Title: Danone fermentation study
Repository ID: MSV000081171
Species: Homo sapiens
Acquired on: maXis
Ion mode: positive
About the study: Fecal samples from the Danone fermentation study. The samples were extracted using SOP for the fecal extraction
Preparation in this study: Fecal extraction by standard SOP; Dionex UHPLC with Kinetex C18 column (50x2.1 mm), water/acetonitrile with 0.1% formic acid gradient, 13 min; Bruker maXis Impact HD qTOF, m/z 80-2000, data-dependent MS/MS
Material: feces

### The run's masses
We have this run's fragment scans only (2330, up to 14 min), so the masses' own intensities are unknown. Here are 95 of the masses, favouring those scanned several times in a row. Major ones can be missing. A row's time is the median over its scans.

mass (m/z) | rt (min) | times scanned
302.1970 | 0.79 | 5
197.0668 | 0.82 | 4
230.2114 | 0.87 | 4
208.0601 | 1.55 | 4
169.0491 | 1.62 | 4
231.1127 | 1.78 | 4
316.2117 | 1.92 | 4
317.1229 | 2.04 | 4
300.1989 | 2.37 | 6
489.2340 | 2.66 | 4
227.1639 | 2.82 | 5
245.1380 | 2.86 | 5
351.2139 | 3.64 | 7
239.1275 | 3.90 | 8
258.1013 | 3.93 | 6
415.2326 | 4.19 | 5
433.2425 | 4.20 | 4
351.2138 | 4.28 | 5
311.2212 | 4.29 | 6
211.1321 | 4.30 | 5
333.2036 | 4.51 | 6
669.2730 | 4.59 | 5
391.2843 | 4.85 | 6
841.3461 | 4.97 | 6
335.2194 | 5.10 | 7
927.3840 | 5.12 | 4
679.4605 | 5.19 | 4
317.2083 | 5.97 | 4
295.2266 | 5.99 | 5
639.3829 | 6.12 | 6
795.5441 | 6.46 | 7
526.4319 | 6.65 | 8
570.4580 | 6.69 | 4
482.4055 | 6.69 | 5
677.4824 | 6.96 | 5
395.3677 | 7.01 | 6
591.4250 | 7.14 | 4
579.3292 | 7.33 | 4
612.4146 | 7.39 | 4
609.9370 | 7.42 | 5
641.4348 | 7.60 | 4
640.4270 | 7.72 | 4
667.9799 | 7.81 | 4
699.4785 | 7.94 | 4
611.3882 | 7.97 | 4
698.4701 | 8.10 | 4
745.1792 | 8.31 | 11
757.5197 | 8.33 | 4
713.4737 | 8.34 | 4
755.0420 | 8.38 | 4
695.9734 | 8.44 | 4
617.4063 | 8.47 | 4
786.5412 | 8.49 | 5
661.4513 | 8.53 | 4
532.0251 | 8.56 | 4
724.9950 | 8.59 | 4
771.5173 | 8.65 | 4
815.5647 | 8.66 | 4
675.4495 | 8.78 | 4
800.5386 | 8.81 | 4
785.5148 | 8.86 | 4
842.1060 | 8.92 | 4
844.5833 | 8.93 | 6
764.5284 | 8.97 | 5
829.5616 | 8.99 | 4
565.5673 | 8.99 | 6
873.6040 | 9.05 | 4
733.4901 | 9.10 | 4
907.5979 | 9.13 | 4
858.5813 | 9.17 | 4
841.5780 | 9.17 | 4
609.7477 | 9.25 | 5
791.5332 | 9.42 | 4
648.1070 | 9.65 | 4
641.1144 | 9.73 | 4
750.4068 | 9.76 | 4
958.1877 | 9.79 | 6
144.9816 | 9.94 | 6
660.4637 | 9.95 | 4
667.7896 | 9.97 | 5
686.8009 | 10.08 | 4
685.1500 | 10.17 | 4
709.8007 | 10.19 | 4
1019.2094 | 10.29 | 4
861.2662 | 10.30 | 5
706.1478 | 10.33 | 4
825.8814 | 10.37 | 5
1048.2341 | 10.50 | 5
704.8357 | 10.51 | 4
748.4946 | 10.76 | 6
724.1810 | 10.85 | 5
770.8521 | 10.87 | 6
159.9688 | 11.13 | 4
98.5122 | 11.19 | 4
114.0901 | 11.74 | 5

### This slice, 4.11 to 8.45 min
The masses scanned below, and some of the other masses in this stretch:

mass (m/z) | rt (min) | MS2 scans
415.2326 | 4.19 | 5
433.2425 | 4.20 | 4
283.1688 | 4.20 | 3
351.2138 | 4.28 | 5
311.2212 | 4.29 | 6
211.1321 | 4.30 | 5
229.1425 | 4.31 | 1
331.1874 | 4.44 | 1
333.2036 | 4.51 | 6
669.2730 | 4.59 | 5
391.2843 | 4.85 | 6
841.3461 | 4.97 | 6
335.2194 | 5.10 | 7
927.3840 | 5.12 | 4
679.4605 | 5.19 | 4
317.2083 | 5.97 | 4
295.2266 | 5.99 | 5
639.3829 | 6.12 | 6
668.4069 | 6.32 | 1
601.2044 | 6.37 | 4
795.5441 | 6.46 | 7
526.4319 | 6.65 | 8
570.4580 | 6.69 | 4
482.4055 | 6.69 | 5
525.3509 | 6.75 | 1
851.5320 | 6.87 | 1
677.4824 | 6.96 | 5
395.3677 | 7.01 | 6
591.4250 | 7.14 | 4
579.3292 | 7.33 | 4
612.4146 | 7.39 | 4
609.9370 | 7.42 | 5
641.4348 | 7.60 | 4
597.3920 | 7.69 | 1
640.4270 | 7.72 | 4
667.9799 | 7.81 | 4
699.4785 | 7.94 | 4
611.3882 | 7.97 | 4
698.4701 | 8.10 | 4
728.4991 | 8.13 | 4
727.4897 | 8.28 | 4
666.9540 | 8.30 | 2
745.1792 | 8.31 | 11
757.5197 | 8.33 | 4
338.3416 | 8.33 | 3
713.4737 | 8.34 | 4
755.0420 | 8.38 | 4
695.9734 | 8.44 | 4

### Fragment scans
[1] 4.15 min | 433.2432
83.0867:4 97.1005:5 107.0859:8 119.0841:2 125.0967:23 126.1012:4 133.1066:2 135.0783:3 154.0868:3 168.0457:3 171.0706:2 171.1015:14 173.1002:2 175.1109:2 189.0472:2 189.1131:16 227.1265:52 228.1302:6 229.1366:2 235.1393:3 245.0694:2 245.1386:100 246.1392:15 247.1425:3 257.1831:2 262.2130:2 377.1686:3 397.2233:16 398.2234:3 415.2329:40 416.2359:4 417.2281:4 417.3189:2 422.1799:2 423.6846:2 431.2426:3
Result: Best ion formula, uncertain: C21H37O9+.
Peak assignments: 415.2329 C21H35O8+ (loss of H2O); 397.2233 C21H33O7+ (loss of 2 H2O); 245.1386 C12H21O5+; 227.1265 C12H19O4+; 171.1015 C9H15O3+; 125.0967 C8H13O+; 107.0859 C8H11+; 97.1005 C7H13+

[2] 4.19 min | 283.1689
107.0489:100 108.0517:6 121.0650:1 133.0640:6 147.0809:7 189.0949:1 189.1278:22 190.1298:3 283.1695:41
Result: The ion is C19H23O2+. (p = 1.00).
Peak assignments: 283.1695 C19H23O2+ precursor; 189.1278 C13H17O+ (loss of C6H6O); 147.0809 C10H11O+; 133.0640 C9H9O+; 107.0489 C7H7O+

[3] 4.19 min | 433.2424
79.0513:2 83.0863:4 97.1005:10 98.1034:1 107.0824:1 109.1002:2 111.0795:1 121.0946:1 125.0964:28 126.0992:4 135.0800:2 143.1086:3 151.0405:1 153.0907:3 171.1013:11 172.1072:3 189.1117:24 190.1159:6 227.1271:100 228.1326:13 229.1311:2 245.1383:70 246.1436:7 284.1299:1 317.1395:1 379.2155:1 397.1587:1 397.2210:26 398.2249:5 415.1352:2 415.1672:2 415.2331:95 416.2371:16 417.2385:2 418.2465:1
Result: Best ion formula, uncertain: C21H37O9+.
Peak assignments: 415.2331 C21H35O8+ (loss of H2O); 397.2210 C21H33O7+ (loss of 2 H2O); 245.1383 C12H21O5+; 227.1271 C12H19O4+; 189.1117 C9H17O4+; 171.1013 C9H15O3+; 125.0964 C8H13O+; 97.1005 C7H13+

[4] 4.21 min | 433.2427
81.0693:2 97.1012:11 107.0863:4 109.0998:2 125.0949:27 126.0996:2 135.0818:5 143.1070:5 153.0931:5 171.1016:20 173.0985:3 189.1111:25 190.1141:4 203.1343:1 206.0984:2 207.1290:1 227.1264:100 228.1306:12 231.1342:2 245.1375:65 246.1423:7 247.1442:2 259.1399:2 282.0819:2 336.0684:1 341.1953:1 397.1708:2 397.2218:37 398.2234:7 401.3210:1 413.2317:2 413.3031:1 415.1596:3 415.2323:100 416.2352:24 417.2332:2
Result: Best ion formula, uncertain: C21H37O9+.
Peak assignments: 415.2323 C21H35O8+ (loss of H2O); 397.2218 C21H33O7+ (loss of 2 H2O); 245.1375 C12H21O5+; 227.1264 C12H19O4+; 189.1111 C9H17O4+; 171.1016 C9H15O3+; 143.1070 C8H15O2+; 125.0949 C8H13O+; 107.0863 C8H11+; 97.1012 C7H13+

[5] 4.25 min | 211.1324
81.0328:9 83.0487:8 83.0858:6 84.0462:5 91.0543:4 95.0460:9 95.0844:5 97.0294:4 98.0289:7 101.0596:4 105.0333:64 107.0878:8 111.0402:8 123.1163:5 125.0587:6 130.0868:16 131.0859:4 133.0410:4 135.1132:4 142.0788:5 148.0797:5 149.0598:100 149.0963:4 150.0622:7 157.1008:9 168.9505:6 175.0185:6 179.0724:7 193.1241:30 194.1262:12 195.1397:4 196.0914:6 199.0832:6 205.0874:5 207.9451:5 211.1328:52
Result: The ion is C12H19O3+. (p = 0.98).
Peak assignments: 211.1328 C12H19O3+ precursor; 157.1008 C12H13+ (loss of 3 H2O); 149.0963 C10H13O+ (loss of C2H6O2); 149.0598 C9H9O2+; 131.0859 C10H11+; 125.0587 C7H9O2+ (loss of C5H10O); 123.1163 C9H15+ (loss of C3H4O3); 105.0333 C7H5O+; 101.0596 C5H9O2+; 91.0543 C7H7+; 83.0858 C6H11+; 83.0487 C5H7O+; 81.0328 C5H5O+

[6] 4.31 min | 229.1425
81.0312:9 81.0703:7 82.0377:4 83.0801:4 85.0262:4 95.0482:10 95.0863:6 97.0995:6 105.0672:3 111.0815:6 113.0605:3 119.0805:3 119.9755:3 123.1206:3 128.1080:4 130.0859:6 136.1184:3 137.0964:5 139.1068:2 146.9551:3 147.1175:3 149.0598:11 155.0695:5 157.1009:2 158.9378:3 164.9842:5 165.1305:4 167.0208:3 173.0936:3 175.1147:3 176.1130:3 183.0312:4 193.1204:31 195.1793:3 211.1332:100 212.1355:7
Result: Best ion formula, uncertain: C12H21O4+. (p = 0.79).
Peak assignments: 211.1332 C12H19O3+ (loss of H2O); 155.0695 C8H11O3+ (loss of C4H10O); 149.0598 C9H9O2+; 137.0964 C9H13O+ (loss of C3H8O3); 95.0863 C7H11+; 95.0482 C6H7O+; 81.0703 C6H9+

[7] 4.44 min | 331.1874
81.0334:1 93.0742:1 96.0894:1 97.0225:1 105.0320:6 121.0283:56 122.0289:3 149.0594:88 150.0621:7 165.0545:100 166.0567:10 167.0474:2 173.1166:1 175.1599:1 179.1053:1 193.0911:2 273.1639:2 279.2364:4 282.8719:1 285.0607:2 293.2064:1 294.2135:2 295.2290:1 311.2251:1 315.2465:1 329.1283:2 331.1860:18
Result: Best ion formula, uncertain: C18H28NaO4+. A better scan would help confirm this. (p = 0.84).
Peak assignments: 331.1860 C18H28NaO4+ precursor; 165.0545 C9H9O3+; 149.0594 C9H9O2+; 121.0283 C7H5O2+

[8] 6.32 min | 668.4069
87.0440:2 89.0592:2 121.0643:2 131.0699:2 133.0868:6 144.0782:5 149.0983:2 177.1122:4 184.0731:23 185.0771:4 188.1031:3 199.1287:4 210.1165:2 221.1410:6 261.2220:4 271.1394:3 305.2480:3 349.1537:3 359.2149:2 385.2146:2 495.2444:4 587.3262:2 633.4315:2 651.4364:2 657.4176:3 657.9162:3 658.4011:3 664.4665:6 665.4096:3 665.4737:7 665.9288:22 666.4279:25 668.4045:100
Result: Fragments with one fitting formula: 89.0592 C4H9O2+, 87.0440 C4H7O2+.

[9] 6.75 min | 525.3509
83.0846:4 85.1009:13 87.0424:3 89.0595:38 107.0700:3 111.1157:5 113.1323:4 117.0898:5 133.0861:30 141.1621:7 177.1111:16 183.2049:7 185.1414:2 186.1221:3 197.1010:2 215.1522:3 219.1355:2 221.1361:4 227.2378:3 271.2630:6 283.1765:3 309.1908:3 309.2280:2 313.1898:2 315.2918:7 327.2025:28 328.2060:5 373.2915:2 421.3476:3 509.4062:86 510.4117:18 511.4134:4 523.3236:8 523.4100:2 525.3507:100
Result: Fragments with one fitting formula: 133.0861 C6H13O3+, 89.0595 C4H9O2+, 85.1009 C6H13+.

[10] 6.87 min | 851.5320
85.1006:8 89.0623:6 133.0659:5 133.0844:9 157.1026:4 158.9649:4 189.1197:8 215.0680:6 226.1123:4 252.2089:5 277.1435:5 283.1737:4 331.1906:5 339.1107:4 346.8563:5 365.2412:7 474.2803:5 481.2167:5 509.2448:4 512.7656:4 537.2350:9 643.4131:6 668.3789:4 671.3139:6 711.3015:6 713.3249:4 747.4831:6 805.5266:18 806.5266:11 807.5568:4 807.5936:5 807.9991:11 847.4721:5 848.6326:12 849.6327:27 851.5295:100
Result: Losses from the precursor: CH2O2 to 805.5266. Fragments with one fitting formula: 85.1006 C6H13+.

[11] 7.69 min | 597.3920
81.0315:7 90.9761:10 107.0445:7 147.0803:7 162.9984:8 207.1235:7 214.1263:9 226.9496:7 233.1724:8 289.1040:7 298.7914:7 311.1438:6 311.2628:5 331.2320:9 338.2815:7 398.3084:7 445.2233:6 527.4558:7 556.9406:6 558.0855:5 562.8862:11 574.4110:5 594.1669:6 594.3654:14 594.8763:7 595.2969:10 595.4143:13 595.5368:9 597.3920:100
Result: Best ion formula, uncertain: C40H53O4+. A better scan would help confirm this.

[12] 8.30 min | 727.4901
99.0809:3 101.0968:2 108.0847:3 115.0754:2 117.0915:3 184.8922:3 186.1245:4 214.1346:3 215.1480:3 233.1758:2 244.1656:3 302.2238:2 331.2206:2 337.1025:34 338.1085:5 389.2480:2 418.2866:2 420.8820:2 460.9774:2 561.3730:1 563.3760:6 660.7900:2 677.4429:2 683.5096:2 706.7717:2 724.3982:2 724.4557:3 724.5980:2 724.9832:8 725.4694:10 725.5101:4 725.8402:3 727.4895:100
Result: Fragments with one fitting formula: 117.0915 C6H13O2+, 115.0754 C6H11O2+, 99.0809 C6H11O+.

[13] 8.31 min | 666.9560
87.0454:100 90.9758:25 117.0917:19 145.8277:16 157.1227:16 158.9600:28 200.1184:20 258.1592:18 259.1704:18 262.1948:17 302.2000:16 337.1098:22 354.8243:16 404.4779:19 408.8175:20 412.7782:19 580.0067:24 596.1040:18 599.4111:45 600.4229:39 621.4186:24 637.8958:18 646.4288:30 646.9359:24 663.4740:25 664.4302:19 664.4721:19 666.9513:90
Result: Fragments with one fitting formula: 157.1227 C9H17O2+, 117.0917 C6H13O2+.

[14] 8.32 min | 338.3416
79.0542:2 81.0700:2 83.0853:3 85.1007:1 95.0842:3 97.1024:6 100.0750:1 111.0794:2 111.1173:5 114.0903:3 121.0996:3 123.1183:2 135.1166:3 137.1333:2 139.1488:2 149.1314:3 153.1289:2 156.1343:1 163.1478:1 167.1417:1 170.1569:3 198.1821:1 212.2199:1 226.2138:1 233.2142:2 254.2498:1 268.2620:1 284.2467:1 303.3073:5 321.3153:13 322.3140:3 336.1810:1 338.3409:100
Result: Ion C22H44NO+, likely [M+H]+ of C22H43NO; structure open. (p = 0.92). Likely class: Fatty Acyls.
Peak assignments: 338.3409 C22H44NO+ precursor; 321.3153 C22H41O+ (loss of NH3); 268.2620 C17H34NO+ (loss of C5H10); 163.1478 C12H19+; 149.1314 C11H17+; 139.1488 C10H19+; 135.1166 C10H15+; 114.0903 C6H12NO+; 111.1173 C8H15+; 111.0794 C7H11O+; 100.0750 C5H10NO+; 85.1007 C6H13+; 83.0853 C6H11+; 81.0700 C6H9+; 79.0542 C6H7+

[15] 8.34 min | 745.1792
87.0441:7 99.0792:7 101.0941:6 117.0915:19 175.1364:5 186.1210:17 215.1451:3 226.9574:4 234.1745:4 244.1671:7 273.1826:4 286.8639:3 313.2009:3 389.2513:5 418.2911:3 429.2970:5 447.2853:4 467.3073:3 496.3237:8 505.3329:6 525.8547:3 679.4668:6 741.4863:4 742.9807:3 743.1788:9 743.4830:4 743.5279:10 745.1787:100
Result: Fragments with one fitting formula: 117.0915 C6H13O2+, 87.0441 C4H7O2+.

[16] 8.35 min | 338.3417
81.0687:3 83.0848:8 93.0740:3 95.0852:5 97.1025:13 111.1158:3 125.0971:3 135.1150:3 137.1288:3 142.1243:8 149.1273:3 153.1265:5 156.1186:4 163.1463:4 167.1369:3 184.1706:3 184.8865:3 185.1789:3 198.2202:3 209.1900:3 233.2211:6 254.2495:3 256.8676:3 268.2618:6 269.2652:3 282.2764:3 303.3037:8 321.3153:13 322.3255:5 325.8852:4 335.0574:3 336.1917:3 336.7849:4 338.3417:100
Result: The ion is C22H44NO+.

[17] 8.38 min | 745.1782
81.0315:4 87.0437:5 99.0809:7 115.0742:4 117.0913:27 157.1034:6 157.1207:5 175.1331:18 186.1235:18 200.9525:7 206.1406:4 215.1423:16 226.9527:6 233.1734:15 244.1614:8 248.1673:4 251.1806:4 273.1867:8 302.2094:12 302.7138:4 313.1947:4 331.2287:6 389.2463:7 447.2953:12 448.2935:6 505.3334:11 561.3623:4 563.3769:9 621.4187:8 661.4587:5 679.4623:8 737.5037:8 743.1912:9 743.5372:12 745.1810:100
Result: Fragments with one fitting formula: 117.0913 C6H13O2+, 99.0809 C6H11O+, 87.0437 C4H7O2+.

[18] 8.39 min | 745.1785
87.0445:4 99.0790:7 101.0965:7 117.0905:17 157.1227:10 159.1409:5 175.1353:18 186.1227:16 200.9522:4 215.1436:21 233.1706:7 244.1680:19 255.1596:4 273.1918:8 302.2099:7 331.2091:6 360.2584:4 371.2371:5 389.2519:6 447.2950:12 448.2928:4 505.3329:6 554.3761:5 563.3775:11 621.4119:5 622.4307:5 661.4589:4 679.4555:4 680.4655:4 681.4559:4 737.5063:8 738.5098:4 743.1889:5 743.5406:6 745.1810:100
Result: Fragments with one fitting formula: 157.1227 C9H17O2+, 101.0965 C6H13O+, 87.0445 C4H7O2+.

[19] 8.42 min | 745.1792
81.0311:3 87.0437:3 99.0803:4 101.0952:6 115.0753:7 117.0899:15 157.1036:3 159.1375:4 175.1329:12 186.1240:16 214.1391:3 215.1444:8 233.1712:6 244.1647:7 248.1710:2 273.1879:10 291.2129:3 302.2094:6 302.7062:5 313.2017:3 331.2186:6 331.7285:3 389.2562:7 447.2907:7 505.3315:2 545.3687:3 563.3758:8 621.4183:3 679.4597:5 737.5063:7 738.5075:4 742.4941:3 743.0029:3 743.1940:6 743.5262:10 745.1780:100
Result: Fragments with one fitting formula: 115.0753 C6H11O2+, 87.0437 C4H7O2+.

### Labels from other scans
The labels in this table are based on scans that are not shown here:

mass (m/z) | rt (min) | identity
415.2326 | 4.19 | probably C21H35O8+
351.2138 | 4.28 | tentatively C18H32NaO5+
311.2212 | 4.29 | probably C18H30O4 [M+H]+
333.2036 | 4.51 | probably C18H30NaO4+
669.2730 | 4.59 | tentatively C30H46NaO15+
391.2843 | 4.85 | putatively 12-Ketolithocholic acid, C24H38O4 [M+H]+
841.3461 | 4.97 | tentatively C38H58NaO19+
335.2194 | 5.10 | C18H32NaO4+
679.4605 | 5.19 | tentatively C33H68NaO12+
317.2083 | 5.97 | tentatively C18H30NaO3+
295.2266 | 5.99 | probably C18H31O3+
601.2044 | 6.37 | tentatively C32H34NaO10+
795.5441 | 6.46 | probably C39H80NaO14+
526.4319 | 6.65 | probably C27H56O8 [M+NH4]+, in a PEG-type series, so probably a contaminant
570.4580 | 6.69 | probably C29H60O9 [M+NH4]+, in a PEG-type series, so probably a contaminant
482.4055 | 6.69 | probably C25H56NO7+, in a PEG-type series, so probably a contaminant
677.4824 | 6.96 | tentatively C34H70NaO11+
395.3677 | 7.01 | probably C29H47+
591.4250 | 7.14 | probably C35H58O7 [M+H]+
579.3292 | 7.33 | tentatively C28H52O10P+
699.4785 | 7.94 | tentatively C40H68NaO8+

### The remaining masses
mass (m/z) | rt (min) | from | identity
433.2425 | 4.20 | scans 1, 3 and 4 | tentatively C21H37O9+
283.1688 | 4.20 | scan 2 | C19H23O2+
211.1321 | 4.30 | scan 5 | C12H19O3+
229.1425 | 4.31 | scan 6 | tentatively C12H21O4+
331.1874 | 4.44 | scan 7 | tentatively C18H28NaO4+
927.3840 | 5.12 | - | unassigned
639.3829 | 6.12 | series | likely an ethoxylated polymer, in a series 44.026 Da apart in neutral mass
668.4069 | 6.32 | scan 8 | unassigned
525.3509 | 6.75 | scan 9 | unassigned
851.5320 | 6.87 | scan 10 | unassigned
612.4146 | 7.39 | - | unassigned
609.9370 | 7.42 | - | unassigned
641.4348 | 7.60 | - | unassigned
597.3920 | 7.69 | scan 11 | tentatively C40H53O4+
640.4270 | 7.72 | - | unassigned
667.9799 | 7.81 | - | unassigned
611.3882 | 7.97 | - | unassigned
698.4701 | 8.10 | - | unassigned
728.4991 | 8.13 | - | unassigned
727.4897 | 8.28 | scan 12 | unassigned
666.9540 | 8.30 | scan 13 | unassigned
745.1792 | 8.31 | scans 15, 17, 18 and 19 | unassigned
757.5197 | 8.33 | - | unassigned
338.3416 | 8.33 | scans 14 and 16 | probably C22H43NO [M+H]+
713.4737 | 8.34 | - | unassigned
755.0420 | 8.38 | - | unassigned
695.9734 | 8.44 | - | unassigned